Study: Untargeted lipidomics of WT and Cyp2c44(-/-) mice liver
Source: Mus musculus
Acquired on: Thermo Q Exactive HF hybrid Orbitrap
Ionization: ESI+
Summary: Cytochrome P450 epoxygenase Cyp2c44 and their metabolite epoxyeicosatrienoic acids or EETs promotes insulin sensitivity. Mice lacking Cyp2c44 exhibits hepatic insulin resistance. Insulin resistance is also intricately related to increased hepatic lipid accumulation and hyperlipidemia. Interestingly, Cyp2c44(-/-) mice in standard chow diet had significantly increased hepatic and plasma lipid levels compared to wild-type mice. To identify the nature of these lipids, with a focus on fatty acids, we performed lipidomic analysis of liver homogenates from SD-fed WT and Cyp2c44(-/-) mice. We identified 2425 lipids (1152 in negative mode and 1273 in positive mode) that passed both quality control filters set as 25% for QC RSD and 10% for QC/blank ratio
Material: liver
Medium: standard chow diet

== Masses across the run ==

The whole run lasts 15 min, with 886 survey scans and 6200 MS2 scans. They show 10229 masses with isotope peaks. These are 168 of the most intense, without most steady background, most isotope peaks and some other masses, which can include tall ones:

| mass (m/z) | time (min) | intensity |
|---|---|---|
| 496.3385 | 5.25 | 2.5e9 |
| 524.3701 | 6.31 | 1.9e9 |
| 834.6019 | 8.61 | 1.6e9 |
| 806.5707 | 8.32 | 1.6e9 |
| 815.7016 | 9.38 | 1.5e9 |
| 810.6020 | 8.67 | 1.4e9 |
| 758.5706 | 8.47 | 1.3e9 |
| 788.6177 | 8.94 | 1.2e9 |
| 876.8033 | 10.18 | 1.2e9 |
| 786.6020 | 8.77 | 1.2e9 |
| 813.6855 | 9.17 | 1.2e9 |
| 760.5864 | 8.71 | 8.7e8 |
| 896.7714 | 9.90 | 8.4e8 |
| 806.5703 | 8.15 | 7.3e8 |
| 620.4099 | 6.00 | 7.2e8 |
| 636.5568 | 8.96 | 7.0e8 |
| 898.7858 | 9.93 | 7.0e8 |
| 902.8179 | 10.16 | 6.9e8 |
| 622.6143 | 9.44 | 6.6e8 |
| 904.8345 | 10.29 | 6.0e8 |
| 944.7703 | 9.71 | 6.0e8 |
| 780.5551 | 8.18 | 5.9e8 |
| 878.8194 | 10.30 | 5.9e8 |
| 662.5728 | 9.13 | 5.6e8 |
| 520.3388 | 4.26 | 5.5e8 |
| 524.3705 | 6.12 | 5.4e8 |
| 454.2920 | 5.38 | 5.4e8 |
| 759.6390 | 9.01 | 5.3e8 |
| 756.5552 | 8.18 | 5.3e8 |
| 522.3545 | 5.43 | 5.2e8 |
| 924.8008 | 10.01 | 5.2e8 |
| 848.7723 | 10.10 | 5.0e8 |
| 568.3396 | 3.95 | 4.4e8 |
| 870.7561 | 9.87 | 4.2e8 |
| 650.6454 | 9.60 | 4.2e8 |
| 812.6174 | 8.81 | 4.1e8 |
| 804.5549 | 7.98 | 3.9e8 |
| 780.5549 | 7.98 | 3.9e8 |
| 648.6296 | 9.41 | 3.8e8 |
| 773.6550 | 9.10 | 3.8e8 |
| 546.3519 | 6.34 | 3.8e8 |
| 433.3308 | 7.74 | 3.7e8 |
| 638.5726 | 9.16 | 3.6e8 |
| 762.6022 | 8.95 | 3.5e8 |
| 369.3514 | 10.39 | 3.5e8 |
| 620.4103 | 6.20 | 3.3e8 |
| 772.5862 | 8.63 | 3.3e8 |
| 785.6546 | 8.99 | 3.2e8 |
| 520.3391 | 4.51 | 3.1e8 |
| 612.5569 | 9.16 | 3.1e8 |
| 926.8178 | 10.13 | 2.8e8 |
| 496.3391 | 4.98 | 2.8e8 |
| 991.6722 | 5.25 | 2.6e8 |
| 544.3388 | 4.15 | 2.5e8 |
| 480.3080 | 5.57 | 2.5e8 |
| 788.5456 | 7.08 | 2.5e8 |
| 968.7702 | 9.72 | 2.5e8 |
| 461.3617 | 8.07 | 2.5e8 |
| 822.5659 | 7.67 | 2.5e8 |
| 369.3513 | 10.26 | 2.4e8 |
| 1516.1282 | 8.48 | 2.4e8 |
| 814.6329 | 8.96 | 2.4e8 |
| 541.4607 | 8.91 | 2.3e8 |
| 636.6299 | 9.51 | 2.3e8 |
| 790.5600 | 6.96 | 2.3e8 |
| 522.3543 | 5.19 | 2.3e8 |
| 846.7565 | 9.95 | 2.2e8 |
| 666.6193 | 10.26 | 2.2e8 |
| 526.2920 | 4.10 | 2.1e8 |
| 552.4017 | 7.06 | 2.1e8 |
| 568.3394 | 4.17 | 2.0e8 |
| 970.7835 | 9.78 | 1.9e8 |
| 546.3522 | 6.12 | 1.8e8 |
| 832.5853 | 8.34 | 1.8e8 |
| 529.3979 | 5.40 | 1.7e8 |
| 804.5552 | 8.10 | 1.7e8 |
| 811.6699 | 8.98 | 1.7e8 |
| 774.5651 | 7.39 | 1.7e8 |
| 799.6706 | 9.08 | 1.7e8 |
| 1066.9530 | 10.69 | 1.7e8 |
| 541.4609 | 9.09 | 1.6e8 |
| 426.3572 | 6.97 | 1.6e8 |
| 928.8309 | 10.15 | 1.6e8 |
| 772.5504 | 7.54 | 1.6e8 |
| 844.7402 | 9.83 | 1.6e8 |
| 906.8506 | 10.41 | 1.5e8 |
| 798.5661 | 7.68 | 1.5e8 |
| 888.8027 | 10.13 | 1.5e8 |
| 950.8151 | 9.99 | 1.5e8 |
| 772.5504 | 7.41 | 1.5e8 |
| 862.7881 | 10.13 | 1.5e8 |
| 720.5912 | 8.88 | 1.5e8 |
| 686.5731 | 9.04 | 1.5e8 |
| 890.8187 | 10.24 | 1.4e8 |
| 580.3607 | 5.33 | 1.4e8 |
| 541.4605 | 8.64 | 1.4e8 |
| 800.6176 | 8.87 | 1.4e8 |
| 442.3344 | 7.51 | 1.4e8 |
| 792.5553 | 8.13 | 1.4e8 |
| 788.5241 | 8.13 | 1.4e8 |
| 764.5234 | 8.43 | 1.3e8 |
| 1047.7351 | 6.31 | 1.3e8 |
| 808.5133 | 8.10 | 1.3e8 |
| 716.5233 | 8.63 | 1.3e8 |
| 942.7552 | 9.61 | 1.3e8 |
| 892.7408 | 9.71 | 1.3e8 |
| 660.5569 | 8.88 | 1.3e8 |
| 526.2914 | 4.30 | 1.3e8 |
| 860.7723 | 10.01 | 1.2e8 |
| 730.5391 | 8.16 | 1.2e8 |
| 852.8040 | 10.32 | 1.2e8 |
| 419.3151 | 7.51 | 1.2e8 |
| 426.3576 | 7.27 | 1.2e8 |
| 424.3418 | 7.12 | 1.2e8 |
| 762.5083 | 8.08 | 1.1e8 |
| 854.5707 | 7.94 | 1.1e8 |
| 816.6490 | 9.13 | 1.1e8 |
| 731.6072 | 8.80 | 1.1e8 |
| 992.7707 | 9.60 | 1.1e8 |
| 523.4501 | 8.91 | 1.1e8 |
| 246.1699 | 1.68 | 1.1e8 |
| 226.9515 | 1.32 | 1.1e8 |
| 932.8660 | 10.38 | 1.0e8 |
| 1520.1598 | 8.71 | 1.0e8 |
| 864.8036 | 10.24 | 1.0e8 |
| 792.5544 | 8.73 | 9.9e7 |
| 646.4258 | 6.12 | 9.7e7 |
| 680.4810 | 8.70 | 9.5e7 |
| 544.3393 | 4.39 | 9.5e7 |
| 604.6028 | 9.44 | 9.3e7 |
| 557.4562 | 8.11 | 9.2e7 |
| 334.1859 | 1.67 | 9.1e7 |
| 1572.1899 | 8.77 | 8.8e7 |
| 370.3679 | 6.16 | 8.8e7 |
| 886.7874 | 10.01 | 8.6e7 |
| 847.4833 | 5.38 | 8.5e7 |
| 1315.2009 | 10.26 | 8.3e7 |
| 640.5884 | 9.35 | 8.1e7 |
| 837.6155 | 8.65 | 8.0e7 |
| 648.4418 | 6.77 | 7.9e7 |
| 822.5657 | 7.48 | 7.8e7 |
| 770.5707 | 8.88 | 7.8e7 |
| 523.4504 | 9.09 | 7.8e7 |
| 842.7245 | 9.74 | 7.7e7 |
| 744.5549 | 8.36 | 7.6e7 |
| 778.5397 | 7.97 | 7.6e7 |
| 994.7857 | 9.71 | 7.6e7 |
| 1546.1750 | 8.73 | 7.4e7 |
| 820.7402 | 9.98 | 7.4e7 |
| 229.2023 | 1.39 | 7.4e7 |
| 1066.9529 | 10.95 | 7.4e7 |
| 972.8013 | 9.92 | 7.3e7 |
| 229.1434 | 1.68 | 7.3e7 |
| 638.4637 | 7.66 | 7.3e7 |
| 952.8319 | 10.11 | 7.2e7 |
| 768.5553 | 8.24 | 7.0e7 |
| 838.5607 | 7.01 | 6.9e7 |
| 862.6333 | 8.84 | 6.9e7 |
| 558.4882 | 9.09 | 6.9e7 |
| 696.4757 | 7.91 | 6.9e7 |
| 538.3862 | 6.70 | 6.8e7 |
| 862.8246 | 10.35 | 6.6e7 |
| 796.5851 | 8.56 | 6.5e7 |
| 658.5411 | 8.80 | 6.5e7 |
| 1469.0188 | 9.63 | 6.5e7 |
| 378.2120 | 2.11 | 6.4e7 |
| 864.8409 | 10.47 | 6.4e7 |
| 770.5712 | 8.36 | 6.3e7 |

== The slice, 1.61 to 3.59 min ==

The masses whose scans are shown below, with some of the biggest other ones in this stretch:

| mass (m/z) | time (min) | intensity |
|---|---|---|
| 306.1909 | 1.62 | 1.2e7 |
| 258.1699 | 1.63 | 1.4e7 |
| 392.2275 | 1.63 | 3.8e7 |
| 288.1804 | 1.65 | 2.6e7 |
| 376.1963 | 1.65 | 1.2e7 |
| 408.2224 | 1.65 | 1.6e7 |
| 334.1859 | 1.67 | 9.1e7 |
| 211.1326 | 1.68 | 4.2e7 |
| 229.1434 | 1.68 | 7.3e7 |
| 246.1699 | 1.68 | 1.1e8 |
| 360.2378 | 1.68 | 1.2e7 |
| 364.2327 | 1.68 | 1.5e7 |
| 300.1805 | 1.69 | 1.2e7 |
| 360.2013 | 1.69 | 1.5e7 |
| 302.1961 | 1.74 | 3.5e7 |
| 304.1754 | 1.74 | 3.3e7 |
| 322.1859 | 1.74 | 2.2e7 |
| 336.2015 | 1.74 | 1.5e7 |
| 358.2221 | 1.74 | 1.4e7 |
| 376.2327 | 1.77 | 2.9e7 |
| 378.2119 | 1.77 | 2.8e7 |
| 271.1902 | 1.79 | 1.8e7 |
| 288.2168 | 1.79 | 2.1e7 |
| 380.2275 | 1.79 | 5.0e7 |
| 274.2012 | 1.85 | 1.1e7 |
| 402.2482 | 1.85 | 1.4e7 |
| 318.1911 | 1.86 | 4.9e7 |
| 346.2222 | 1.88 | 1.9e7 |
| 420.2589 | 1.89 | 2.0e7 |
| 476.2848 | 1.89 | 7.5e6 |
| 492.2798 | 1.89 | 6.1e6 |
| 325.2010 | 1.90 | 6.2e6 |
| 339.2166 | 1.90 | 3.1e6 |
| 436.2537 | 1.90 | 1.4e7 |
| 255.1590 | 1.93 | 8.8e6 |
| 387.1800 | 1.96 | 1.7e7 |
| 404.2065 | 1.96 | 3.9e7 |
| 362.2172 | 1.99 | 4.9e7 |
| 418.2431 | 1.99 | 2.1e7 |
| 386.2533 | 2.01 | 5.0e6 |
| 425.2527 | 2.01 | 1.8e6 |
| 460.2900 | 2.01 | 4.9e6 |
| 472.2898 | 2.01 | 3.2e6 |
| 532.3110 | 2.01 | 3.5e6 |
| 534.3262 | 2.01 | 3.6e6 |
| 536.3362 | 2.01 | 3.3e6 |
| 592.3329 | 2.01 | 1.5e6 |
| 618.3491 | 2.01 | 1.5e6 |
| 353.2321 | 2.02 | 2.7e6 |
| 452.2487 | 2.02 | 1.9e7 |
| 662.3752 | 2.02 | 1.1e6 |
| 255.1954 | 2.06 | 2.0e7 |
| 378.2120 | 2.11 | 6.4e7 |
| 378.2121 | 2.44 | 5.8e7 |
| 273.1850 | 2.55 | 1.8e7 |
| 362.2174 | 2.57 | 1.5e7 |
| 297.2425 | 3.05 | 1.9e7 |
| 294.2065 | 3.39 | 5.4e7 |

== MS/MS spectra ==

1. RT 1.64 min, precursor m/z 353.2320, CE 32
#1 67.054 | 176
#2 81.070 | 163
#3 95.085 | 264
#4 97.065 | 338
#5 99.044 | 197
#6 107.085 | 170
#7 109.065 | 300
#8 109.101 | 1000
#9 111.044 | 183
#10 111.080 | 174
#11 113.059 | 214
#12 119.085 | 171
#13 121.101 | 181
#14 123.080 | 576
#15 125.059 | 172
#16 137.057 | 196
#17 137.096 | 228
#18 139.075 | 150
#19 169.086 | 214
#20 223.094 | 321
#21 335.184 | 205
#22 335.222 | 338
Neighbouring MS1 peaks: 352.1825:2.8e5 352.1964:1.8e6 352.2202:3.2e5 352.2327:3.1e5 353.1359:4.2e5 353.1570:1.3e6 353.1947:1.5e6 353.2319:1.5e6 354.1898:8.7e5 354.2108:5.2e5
The ion is C20H33O5+. (p = 0.98).
Fragment ions: m/z 67.054 C5H7+; m/z 81.070 C6H9+; m/z 95.085 C7H11+; m/z 97.065 C6H9O+; m/z 99.044 C5H7O2+; m/z 107.085 C8H11+; m/z 109.065 C7H9O+; m/z 109.101 C8H13+; m/z 111.044 C6H7O2+; m/z 111.080 C7H11O+; m/z 113.059 C6H9O2+; m/z 119.085 C9H11+; m/z 125.059 C7H9O2+; m/z 137.096 C9H13O+; m/z 139.075 C8H11O2+; m/z 169.086 C9H13O3+; m/z 335.222 C20H31O4+

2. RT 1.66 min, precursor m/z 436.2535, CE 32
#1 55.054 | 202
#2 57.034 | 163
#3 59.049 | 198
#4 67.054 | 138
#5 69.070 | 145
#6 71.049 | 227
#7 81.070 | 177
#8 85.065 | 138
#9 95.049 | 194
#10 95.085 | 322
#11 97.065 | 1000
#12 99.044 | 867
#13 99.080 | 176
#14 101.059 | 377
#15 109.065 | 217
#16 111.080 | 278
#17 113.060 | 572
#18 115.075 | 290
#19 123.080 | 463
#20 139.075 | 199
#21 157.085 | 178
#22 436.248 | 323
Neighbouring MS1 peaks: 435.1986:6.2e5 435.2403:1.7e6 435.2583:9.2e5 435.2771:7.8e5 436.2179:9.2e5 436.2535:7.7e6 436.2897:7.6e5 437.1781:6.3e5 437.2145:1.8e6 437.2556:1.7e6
C20H38NO9+; most likely C20H34O9 as [M+NH4]+. No structure assigned. (p = 0.86).
Fragment ions: m/z 55.054 C4H7+; m/z 57.034 C3H5O+; m/z 59.049 C3H7O+; m/z 67.054 C5H7+; m/z 69.070 C5H9+; m/z 71.049 C4H7O+; m/z 81.070 C6H9+; m/z 85.065 C5H9O+; m/z 95.049 C6H7O+; m/z 95.085 C7H11+; m/z 97.065 C6H9O+; m/z 99.044 C5H7O2+; m/z 99.080 C6H11O+; m/z 101.059 C5H9O2+; m/z 109.065 C7H9O+; m/z 111.080 C7H11O+; m/z 113.060 C6H9O2+; m/z 115.075 C6H11O2+; m/z 139.075 C8H11O2+; m/z 157.085 C8H13O3+

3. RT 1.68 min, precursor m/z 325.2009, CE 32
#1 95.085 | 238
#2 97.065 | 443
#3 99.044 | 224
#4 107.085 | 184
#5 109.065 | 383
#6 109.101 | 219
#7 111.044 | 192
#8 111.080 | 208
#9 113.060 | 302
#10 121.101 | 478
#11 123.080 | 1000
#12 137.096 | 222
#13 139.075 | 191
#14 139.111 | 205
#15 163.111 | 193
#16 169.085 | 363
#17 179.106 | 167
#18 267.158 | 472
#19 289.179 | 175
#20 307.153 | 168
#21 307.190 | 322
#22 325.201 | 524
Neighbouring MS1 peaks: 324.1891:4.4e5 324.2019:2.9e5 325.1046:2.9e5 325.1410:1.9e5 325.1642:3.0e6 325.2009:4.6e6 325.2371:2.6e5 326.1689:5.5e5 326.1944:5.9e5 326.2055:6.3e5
The ion is C18H29O5+. (p = 0.99).
Fragment ions: m/z 95.085 C7H11+; m/z 97.065 C6H9O+; m/z 99.044 C5H7O2+; m/z 107.085 C8H11+; m/z 109.065 C7H9O+; m/z 109.101 C8H13+; m/z 111.044 C6H7O2+; m/z 111.080 C7H11O+; m/z 113.060 C6H9O2+; m/z 137.096 C9H13O+; m/z 139.075 C8H11O2+; m/z 139.111 C9H15O+; m/z 163.111 C11H15O+; m/z 169.085 C9H13O3+; m/z 179.106 C11H15O2+; m/z 267.158 C15H23O4+; m/z 289.179 C18H25O3+; m/z 307.190 C18H27O4+; m/z 325.201 precursor

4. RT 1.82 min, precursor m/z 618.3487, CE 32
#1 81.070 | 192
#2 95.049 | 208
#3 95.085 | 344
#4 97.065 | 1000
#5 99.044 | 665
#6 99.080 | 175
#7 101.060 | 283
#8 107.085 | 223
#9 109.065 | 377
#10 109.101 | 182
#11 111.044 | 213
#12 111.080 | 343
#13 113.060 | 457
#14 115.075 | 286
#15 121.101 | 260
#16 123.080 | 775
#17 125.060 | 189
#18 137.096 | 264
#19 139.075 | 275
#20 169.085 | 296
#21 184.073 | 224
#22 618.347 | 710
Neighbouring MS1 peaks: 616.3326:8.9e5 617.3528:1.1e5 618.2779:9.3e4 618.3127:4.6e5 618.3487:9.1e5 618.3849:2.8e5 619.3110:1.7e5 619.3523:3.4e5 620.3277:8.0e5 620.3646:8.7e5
Low-mass fragments fit 109.101 C8H13+, 107.085 C8H11+, 95.085 C7H11+, 81.070 C6H9+. Formula candidates: C30H52NO12+, score 0.24.

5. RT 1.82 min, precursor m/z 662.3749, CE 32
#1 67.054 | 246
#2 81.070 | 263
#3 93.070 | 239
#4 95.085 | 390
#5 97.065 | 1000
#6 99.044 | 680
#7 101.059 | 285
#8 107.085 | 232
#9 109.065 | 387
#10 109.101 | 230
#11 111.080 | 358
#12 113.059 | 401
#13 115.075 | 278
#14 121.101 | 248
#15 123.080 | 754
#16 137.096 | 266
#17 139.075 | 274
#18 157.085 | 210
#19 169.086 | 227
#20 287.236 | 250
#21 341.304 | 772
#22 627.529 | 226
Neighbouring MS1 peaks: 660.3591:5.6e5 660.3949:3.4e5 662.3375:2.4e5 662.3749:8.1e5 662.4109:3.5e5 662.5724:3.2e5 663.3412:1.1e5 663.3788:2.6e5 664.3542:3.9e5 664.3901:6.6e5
Best ion formula, uncertain: C32H56NO13+. (p = 0.51) The spectrum may be mixed.
Fragment ions: m/z 67.054 C5H7+; m/z 81.070 C6H9+; m/z 93.070 C7H9+; m/z 95.085 C7H11+; m/z 97.065 C6H9O+; m/z 99.044 C5H7O2+; m/z 101.059 C5H9O2+; m/z 107.085 C8H11+; m/z 109.065 C7H9O+; m/z 109.101 C8H13+; m/z 111.080 C7H11O+; m/z 113.059 C6H9O2+; m/z 115.075 C6H11O2+; m/z 137.096 C9H13O+; m/z 139.075 C8H11O2+; m/z 157.085 C8H13O3+; m/z 169.086 C9H13O3+; m/z 287.236 C20H31O+; m/z 341.304 C21H41O3+

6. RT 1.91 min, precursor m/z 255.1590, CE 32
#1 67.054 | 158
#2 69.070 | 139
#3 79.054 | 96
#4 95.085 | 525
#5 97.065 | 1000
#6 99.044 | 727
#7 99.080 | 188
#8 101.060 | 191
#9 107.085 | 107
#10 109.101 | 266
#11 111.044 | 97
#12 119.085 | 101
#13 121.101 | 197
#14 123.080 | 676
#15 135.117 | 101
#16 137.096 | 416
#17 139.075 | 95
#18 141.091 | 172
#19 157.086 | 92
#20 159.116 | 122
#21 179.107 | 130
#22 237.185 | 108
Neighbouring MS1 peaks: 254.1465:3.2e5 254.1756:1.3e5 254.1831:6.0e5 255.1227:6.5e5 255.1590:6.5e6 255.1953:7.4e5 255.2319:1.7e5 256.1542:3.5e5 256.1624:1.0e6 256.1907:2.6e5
The ion is C14H23O4+. (p = 0.99).
Fragment ions: m/z 67.054 C5H7+; m/z 69.070 C5H9+; m/z 79.054 C6H7+; m/z 95.085 C7H11+; m/z 97.065 C6H9O+; m/z 99.044 C5H7O2+; m/z 99.080 C6H11O+; m/z 101.060 C5H9O2+; m/z 107.085 C8H11+; m/z 109.101 C8H13+; m/z 111.044 C6H7O2+; m/z 119.085 C9H11+; m/z 135.117 C10H15+; m/z 137.096 C9H13O+; m/z 139.075 C8H11O2+; m/z 141.091 C8H13O2+; m/z 157.086 C8H13O3+; m/z 159.116 C12H15+; m/z 179.107 C11H15O2+

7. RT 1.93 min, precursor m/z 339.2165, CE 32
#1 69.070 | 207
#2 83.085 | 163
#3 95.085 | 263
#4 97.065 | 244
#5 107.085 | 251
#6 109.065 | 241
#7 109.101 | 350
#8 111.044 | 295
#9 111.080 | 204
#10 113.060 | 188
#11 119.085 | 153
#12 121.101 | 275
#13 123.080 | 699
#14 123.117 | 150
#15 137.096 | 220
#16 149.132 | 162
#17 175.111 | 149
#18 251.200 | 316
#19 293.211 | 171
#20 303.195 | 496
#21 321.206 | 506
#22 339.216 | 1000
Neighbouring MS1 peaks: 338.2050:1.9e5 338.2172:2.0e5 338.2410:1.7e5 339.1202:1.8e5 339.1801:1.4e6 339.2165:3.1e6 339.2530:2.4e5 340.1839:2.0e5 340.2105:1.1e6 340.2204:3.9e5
Best ion formula, uncertain: C19H31O5+. The call may need more than this one scan. (p = 0.74).
Fragment ions: m/z 69.070 C5H9+; m/z 83.085 C6H11+; m/z 95.085 C7H11+; m/z 97.065 C6H9O+; m/z 107.085 C8H11+; m/z 109.065 C7H9O+; m/z 109.101 C8H13+; m/z 111.044 C6H7O2+; m/z 111.080 C7H11O+; m/z 113.060 C6H9O2+; m/z 119.085 C9H11+; m/z 137.096 C9H13O+; m/z 149.132 C11H17+; m/z 175.111 C12H15O+; m/z 251.200 C16H27O2+; m/z 293.211 C18H29O3+; m/z 303.195 C19H27O3+; m/z 321.206 C19H29O4+; m/z 339.216 precursor

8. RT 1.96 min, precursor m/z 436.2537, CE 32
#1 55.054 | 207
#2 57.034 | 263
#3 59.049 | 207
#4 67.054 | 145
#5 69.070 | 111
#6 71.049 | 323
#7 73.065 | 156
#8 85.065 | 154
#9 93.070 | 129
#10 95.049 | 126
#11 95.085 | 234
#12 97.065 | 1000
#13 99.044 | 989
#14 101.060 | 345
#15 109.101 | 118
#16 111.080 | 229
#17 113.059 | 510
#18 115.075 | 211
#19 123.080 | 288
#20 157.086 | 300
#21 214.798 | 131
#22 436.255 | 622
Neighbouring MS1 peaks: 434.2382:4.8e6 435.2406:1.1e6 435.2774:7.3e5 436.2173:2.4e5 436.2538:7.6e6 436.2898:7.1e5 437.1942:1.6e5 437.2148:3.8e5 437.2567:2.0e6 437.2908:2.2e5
C20H38NO9+; most likely C20H34O9 as [M+NH4]+. No structure assigned. (p = 0.94).
Fragment ions: m/z 55.054 C4H7+; m/z 57.034 C3H5O+; m/z 59.049 C3H7O+; m/z 67.054 C5H7+; m/z 69.070 C5H9+; m/z 71.049 C4H7O+; m/z 73.065 C4H9O+; m/z 85.065 C5H9O+; m/z 93.070 C7H9+; m/z 95.049 C6H7O+; m/z 95.085 C7H11+; m/z 97.065 C6H9O+; m/z 99.044 C5H7O2+; m/z 101.060 C5H9O2+; m/z 109.101 C8H13+; m/z 111.080 C7H11O+; m/z 113.059 C6H9O2+; m/z 115.075 C6H11O2+; m/z 157.086 C8H13O3+; m/z 436.255 precursor

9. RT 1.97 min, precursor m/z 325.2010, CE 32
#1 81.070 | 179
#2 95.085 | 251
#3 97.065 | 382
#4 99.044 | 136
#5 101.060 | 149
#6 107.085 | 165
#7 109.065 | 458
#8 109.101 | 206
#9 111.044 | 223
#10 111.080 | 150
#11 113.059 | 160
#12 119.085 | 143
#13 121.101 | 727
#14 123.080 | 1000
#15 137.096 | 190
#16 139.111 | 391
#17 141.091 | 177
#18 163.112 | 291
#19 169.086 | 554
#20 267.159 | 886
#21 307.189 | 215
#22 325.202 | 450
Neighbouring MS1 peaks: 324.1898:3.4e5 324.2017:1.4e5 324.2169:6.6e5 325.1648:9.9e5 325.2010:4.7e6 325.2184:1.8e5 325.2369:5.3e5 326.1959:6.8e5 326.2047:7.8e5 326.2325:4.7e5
The ion is C18H29O5+. (p = 0.99).
Fragment ions: m/z 81.070 C6H9+; m/z 95.085 C7H11+; m/z 97.065 C6H9O+; m/z 99.044 C5H7O2+; m/z 101.060 C5H9O2+; m/z 107.085 C8H11+; m/z 109.065 C7H9O+; m/z 109.101 C8H13+; m/z 111.044 C6H7O2+; m/z 111.080 C7H11O+; m/z 113.059 C6H9O2+; m/z 119.085 C9H11+; m/z 137.096 C9H13O+; m/z 139.111 C9H15O+; m/z 141.091 C8H13O2+; m/z 163.112 C11H15O+; m/z 169.086 C9H13O3+; m/z 267.159 C15H23O4+; m/z 307.189 C18H27O4+; m/z 325.202 precursor

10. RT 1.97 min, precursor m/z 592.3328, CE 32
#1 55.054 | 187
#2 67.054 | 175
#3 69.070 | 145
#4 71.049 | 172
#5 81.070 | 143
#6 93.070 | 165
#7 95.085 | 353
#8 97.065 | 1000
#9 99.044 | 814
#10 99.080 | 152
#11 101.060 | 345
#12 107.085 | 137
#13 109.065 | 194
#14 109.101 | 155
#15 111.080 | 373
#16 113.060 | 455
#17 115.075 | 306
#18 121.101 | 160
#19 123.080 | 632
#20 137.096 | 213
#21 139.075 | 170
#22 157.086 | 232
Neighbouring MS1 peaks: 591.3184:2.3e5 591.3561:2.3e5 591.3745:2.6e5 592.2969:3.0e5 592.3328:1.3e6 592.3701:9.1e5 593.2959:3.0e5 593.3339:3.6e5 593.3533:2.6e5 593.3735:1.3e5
Low-mass fragments fit 109.101 C8H13+, 107.085 C8H11+, 95.085 C7H11+, 93.070 C7H9+, 81.070 C6H9+, 69.070 C5H9+, 67.054 C5H7+, 55.054 C4H7+. Formula candidates: C28H50NO12+, score 0.50. The spectrum may be mixed.

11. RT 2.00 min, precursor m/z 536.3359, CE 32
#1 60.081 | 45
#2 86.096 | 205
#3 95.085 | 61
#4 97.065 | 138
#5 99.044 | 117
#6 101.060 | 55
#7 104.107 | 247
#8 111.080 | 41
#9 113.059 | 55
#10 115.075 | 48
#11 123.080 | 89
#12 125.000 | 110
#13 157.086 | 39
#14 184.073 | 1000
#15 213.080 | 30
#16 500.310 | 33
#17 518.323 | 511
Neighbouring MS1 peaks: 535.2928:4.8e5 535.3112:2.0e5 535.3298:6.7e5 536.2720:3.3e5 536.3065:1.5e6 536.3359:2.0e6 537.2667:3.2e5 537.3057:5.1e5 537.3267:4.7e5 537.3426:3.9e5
A weak lead: LPC 18:2;O, C26H50NO8P, [M+H]+. (p = 0.77).
Fragment ions: m/z 60.081 C3H10N+; m/z 86.096 C5H12N+; m/z 95.085 C7H11+; m/z 97.065 C6H9O+; m/z 99.044 C5H7O2+; m/z 101.060 C5H9O2+; m/z 104.107 C5H14NO+; m/z 111.080 C7H11O+; m/z 113.059 C6H9O2+; m/z 115.075 C6H11O2+; m/z 125.000 C2H6O4P+; m/z 184.073 C5H15NO4P+; m/z 518.323 C26H49NO7P+

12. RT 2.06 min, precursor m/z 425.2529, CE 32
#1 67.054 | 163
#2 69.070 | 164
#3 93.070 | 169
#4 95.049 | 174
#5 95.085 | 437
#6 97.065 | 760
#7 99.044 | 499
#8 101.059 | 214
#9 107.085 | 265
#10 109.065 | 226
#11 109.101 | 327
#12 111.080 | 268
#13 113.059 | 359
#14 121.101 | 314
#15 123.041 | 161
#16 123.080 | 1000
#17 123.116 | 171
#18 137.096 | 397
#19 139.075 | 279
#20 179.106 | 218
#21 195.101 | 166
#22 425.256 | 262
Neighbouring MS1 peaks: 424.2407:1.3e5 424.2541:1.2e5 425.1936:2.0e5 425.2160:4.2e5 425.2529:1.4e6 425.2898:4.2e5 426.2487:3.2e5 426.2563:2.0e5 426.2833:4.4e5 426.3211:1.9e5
Formula candidates: C23H37O7+, score 0.65. Under C23H37O7+: fragment formulas: 195.101 C11H15O3+, 179.106 C11H15O2+, 139.075 C8H11O2+, 137.096 C9H13O+, 113.059 C6H9O2+, 111.080 C7H11O+, 109.101 C8H13+, 109.065 C7H9O+, 107.085 C8H11+, 101.059 C5H9O2+, 99.044 C5H7O2+, 97.065 C6H9O+, 95.085 C7H11+, 95.049 C6H7O+, 93.070 C7H9+, 69.070 C5H9+, 67.054 C5H7+.

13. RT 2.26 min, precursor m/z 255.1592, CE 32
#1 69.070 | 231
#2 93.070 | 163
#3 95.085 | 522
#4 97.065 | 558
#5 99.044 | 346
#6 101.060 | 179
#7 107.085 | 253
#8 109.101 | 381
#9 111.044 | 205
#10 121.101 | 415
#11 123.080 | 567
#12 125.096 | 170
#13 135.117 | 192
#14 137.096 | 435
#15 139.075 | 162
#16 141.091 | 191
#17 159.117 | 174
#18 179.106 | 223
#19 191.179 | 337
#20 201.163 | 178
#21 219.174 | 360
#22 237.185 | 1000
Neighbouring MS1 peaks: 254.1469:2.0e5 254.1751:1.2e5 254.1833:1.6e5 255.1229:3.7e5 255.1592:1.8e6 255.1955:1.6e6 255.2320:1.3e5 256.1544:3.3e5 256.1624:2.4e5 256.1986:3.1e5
The ion is C14H23O4+. (p = 0.97) The spectrum may be mixed.
Fragment ions: m/z 69.070 C5H9+; m/z 93.070 C7H9+; m/z 95.085 C7H11+; m/z 97.065 C6H9O+; m/z 99.044 C5H7O2+; m/z 101.060 C5H9O2+; m/z 107.085 C8H11+; m/z 109.101 C8H13+; m/z 111.044 C6H7O2+; m/z 125.096 C8H13O+; m/z 135.117 C10H15+; m/z 137.096 C9H13O+; m/z 139.075 C8H11O2+; m/z 141.091 C8H13O2+; m/z 159.117 C12H15+; m/z 179.106 C11H15O2+

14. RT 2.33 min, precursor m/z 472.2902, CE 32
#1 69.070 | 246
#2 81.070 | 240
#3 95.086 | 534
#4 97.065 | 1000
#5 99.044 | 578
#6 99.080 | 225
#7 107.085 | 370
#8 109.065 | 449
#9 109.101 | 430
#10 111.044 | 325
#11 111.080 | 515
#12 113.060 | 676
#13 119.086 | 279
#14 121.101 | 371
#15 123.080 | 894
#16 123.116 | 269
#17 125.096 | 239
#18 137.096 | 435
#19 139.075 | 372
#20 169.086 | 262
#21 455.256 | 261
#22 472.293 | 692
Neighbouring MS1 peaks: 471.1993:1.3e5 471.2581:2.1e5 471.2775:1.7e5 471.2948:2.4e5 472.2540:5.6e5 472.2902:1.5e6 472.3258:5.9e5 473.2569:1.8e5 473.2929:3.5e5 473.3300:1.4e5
C24H42NO8+; most likely C24H38O8 as [M+NH4]+. No structure assigned. (p = 0.86).
Fragment ions: m/z 69.070 C5H9+; m/z 81.070 C6H9+; m/z 95.086 C7H11+; m/z 97.065 C6H9O+; m/z 99.044 C5H7O2+; m/z 99.080 C6H11O+; m/z 107.085 C8H11+; m/z 109.065 C7H9O+; m/z 109.101 C8H13+; m/z 111.044 C6H7O2+; m/z 111.080 C7H11O+; m/z 113.060 C6H9O2+; m/z 119.086 C9H11+; m/z 125.096 C8H13O+; m/z 137.096 C9H13O+; m/z 139.075 C8H11O2+; m/z 169.086 C9H13O3+; m/z 472.293 precursor

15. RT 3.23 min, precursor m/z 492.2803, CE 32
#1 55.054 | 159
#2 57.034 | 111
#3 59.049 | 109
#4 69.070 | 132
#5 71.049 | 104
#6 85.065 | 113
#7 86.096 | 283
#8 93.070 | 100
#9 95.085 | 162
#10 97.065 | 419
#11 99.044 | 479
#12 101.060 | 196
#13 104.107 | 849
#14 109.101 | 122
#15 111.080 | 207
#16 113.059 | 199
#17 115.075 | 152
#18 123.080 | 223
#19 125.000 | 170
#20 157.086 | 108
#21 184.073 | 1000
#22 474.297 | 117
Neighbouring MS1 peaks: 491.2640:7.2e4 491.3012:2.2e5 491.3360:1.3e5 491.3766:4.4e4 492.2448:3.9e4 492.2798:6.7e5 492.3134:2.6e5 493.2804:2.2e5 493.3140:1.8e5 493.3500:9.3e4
Low-mass fragments fit 109.101 C8H13+, 104.107 C5H14NO+, 95.085 C7H11+, 93.070 C7H9+, 86.096 C5H12N+, 69.070 C5H9+, 59.049 C3H7O+, 57.034 C3H5O+, 55.054 C4H7+. Often a marker: 104.107 (choline); isomers are possible.

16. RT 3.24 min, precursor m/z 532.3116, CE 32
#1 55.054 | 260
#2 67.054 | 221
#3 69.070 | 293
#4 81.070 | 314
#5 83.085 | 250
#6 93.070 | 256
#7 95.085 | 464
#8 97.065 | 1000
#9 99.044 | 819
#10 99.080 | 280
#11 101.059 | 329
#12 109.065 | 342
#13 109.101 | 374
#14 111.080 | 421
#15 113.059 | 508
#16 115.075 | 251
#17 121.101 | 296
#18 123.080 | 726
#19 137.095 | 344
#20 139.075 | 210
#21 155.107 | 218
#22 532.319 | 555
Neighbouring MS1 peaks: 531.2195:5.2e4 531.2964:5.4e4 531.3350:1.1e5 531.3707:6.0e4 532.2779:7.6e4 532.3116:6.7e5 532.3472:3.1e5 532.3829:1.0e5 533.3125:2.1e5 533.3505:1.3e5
Formula candidates: C26H46NO10+, score 0.57. Under C26H46NO10+: fragments: 155.107 C9H15O2+, 139.075 C8H11O2+, 137.095 C9H13O+, 115.075 C6H11O2+, 113.059 C6H9O2+, 111.080 C7H11O+, 109.101 C8H13+, 109.065 C7H9O+, 101.059 C5H9O2+, 99.080 C6H11O+, 99.044 C5H7O2+, 97.065 C6H9O+, 95.085 C7H11+, 93.070 C7H9+, 83.085 C6H11+, 81.070 C6H9+, 69.070 C5H9+, 67.054 C5H7+, 55.054 C4H7+. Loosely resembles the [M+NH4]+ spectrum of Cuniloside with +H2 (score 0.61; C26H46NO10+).

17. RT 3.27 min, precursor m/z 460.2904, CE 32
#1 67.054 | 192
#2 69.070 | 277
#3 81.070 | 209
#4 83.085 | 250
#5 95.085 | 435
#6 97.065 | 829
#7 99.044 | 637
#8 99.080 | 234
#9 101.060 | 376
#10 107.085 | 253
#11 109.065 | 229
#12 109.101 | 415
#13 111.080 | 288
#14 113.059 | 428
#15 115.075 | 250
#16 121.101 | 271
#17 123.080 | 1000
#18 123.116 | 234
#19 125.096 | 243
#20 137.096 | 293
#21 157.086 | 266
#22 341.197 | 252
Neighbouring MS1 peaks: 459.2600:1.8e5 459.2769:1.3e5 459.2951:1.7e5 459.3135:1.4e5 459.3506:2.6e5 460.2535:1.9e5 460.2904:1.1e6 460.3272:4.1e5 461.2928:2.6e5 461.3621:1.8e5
Best ion formula, uncertain: C23H42NO8+. (p = 0.80).
Fragment ions: m/z 67.054 C5H7+; m/z 69.070 C5H9+; m/z 81.070 C6H9+; m/z 83.085 C6H11+; m/z 95.085 C7H11+; m/z 97.065 C6H9O+; m/z 99.044 C5H7O2+; m/z 99.080 C6H11O+; m/z 101.060 C5H9O2+; m/z 107.085 C8H11+; m/z 109.065 C7H9O+; m/z 109.101 C8H13+; m/z 111.080 C7H11O+; m/z 113.059 C6H9O2+; m/z 115.075 C6H11O2+; m/z 125.096 C8H13O+; m/z 137.096 C9H13O+; m/z 157.086 C8H13O3+

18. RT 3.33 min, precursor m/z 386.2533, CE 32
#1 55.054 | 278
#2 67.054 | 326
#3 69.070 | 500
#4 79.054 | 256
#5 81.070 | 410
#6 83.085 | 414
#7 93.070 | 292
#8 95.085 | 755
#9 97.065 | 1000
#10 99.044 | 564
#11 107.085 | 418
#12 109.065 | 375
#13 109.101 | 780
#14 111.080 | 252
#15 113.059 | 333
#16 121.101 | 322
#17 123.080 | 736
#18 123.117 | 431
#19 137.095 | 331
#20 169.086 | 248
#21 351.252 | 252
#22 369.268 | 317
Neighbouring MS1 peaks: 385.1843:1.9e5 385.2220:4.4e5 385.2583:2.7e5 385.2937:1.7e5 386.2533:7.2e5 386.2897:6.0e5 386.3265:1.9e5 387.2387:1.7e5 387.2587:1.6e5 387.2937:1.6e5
Best ion formula, uncertain: C20H36NO6+. (p = 0.72) The spectrum may be mixed.
Fragment ions: m/z 55.054 C4H7+; m/z 67.054 C5H7+; m/z 69.070 C5H9+; m/z 79.054 C6H7+; m/z 81.070 C6H9+; m/z 83.085 C6H11+; m/z 93.070 C7H9+; m/z 95.085 C7H11+; m/z 97.065 C6H9O+; m/z 99.044 C5H7O2+; m/z 107.085 C8H11+; m/z 109.065 C7H9O+; m/z 109.101 C8H13+; m/z 111.080 C7H11O+; m/z 113.059 C6H9O2+; m/z 137.095 C9H13O+; m/z 169.086 C9H13O3+

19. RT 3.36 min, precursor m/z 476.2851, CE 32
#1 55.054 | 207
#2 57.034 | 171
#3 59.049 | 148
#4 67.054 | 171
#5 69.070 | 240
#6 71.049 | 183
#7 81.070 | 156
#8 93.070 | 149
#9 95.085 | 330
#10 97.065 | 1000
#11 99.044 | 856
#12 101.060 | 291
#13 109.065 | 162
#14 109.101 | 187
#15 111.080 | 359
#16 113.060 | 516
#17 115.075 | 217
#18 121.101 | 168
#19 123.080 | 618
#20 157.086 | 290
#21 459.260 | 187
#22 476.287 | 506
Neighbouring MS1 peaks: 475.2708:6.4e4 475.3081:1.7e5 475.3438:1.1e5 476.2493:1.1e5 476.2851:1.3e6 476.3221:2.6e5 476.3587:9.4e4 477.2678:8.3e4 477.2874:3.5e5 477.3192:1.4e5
Best ion formula, uncertain: C23H42NO9+. (p = 0.55).
Fragment ions: m/z 55.054 C4H7+; m/z 57.034 C3H5O+; m/z 59.049 C3H7O+; m/z 67.054 C5H7+; m/z 69.070 C5H9+; m/z 71.049 C4H7O+; m/z 81.070 C6H9+; m/z 93.070 C7H9+; m/z 95.085 C7H11+; m/z 97.065 C6H9O+; m/z 99.044 C5H7O2+; m/z 101.060 C5H9O2+; m/z 109.065 C7H9O+; m/z 109.101 C8H13+; m/z 111.080 C7H11O+; m/z 113.060 C6H9O2+; m/z 115.075 C6H11O2+; m/z 157.086 C8H13O3+; m/z 459.260 C23H39O9+; m/z 476.287 precursor

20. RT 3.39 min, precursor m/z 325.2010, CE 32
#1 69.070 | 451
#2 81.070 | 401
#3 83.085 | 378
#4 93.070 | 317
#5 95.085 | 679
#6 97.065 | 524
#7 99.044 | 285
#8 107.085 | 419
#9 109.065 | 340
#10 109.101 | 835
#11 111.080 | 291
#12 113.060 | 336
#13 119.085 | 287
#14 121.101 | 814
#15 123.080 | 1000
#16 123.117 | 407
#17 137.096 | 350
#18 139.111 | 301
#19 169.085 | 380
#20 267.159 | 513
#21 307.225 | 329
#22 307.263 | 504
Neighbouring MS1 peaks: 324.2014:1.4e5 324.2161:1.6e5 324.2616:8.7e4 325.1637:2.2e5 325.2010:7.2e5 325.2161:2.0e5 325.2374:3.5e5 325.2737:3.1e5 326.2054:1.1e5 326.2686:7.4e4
Best ion formula, uncertain: C18H29O5+. (p = 0.76) The spectrum may be mixed.
Fragment ions: m/z 69.070 C5H9+; m/z 81.070 C6H9+; m/z 83.085 C6H11+; m/z 93.070 C7H9+; m/z 95.085 C7H11+; m/z 97.065 C6H9O+; m/z 99.044 C5H7O2+; m/z 107.085 C8H11+; m/z 109.065 C7H9O+; m/z 109.101 C8H13+; m/z 111.080 C7H11O+; m/z 113.060 C6H9O2+; m/z 119.085 C9H11+; m/z 137.096 C9H13O+; m/z 139.111 C9H15O+; m/z 169.085 C9H13O3+; m/z 267.159 C15H23O4+

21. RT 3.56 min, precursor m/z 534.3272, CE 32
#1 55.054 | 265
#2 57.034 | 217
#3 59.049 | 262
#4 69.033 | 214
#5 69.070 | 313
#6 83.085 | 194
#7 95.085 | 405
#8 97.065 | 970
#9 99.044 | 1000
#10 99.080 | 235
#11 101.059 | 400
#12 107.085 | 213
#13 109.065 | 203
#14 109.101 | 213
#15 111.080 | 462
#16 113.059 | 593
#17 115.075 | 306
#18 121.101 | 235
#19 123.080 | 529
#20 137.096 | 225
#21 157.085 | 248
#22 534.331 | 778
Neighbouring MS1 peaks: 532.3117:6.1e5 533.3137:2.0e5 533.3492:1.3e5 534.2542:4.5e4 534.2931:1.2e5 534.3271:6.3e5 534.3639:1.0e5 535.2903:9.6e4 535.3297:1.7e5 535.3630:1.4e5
Formula candidates: C26H48NO10+, score 0.60. Under C26H48NO10+: peaks explained: 157.085 C8H13O3+, 137.096 C9H13O+, 115.075 C6H11O2+, 113.059 C6H9O2+, 111.080 C7H11O+, 109.101 C8H13+, 109.065 C7H9O+, 107.085 C8H11+, 101.059 C5H9O2+, 99.080 C6H11O+, 99.044 C5H7O2+, 97.065 C6H9O+, 95.085 C7H11+, 83.085 C6H11+, 69.070 C5H9+, 69.033 C4H5O+, 59.049 C3H7O+, 57.034 C3H5O+, 55.054 C4H7+.

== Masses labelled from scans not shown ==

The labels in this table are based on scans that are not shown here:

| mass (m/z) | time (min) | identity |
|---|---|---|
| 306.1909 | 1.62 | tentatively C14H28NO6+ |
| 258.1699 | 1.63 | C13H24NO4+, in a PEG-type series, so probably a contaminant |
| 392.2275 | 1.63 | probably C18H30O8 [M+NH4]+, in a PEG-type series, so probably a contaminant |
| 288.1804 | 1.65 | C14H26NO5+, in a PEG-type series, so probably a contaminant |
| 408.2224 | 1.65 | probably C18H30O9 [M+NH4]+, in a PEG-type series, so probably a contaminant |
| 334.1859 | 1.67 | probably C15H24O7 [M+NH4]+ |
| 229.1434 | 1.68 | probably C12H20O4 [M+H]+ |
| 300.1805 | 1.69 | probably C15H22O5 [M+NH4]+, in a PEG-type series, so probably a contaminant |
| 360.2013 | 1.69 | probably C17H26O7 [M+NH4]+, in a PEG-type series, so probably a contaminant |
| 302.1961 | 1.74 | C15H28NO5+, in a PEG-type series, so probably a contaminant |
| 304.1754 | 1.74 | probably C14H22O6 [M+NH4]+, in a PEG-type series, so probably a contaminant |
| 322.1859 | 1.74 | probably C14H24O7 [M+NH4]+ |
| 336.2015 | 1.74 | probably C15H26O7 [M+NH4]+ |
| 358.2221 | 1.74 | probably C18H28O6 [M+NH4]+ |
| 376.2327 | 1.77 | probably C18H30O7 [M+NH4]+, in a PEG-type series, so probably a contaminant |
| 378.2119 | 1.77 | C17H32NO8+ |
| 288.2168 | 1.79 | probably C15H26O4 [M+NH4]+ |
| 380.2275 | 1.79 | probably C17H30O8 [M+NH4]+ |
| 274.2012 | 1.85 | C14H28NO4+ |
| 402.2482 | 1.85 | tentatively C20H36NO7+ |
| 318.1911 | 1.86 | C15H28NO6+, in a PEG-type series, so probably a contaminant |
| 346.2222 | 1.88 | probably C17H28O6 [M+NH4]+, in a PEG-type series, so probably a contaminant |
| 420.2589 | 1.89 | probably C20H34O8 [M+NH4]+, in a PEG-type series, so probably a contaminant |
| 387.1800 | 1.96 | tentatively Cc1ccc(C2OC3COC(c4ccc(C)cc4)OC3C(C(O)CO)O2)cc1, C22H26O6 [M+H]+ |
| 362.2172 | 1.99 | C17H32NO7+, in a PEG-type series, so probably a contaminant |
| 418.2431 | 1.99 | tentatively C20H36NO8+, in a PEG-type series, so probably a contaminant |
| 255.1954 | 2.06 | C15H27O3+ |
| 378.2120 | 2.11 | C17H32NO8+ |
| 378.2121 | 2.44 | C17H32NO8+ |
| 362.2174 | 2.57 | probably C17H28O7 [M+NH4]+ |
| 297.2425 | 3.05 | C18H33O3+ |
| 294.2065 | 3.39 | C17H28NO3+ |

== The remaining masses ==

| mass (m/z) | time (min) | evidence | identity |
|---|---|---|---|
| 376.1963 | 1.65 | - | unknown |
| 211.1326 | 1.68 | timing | probably [M+H-H2O]+ of the molecule that gives 229.1434 (C12H20O4) |
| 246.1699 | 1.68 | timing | probably [M+NH4]+ of the molecule that gives 229.1434 (C12H20O4) |
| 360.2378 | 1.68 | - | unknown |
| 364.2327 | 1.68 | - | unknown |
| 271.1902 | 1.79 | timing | probably [M+H]+ of the molecule that gives 288.2168 (C15H26O4) |
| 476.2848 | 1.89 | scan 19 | tentatively C23H42NO9+, in a PEG-type series, so probably a contaminant |
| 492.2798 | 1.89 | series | likely a PEG-type polymer or detergent, in a series with steps of C2H4O |
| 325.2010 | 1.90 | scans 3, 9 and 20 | C18H29O5+ |
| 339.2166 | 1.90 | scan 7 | tentatively C19H31O5+ |
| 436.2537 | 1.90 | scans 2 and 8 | probably C20H34O9 [M+NH4]+, in a PEG-type series, so probably a contaminant |
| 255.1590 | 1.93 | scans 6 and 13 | C14H23O4+ |
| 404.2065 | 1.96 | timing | probably [M+NH4]+ of the molecule that gives 387.1800 (C22H26O6) |
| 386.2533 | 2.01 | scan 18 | tentatively C20H36NO6+ (the spectrum may be mixed) |
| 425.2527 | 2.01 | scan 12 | unknown |
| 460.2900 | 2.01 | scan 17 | tentatively C23H42NO8+ |
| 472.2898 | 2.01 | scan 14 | probably C24H38O8 [M+NH4]+ |
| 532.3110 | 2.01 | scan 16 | unknown |
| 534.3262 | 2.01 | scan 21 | unknown |
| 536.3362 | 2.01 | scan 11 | tentatively LPC 18:2;O, C26H50NO8P [M+H]+ |
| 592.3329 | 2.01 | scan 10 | unknown |
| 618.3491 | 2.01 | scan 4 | unknown |
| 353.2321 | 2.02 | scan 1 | C20H33O5+ |
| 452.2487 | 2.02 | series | likely a PEG-type polymer or detergent, in a series with steps of C2H4O |
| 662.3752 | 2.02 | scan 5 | tentatively C32H56NO13+ (the spectrum may be mixed) |
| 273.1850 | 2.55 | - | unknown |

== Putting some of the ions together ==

- At 1.68 min, 3 masses probably come from one molecule, C12H20O4: 229.1434 [M+H]+, 246.1699 [M+NH4]+ and 211.1326 [M+H-H2O]+.
- At 1.79 min, 2 masses probably come from one molecule, C15H26O4: 288.2168 [M+NH4]+ and 271.1902 [M+H]+.
- At 1.96 min, 2 masses probably come from one molecule, tentatively Cc1ccc(C2OC3COC(c4ccc(C)cc4)OC3C(C(O)CO)O2)cc1 (C22H26O6): 387.1800 [M+H]+ and 404.2065 [M+NH4]+.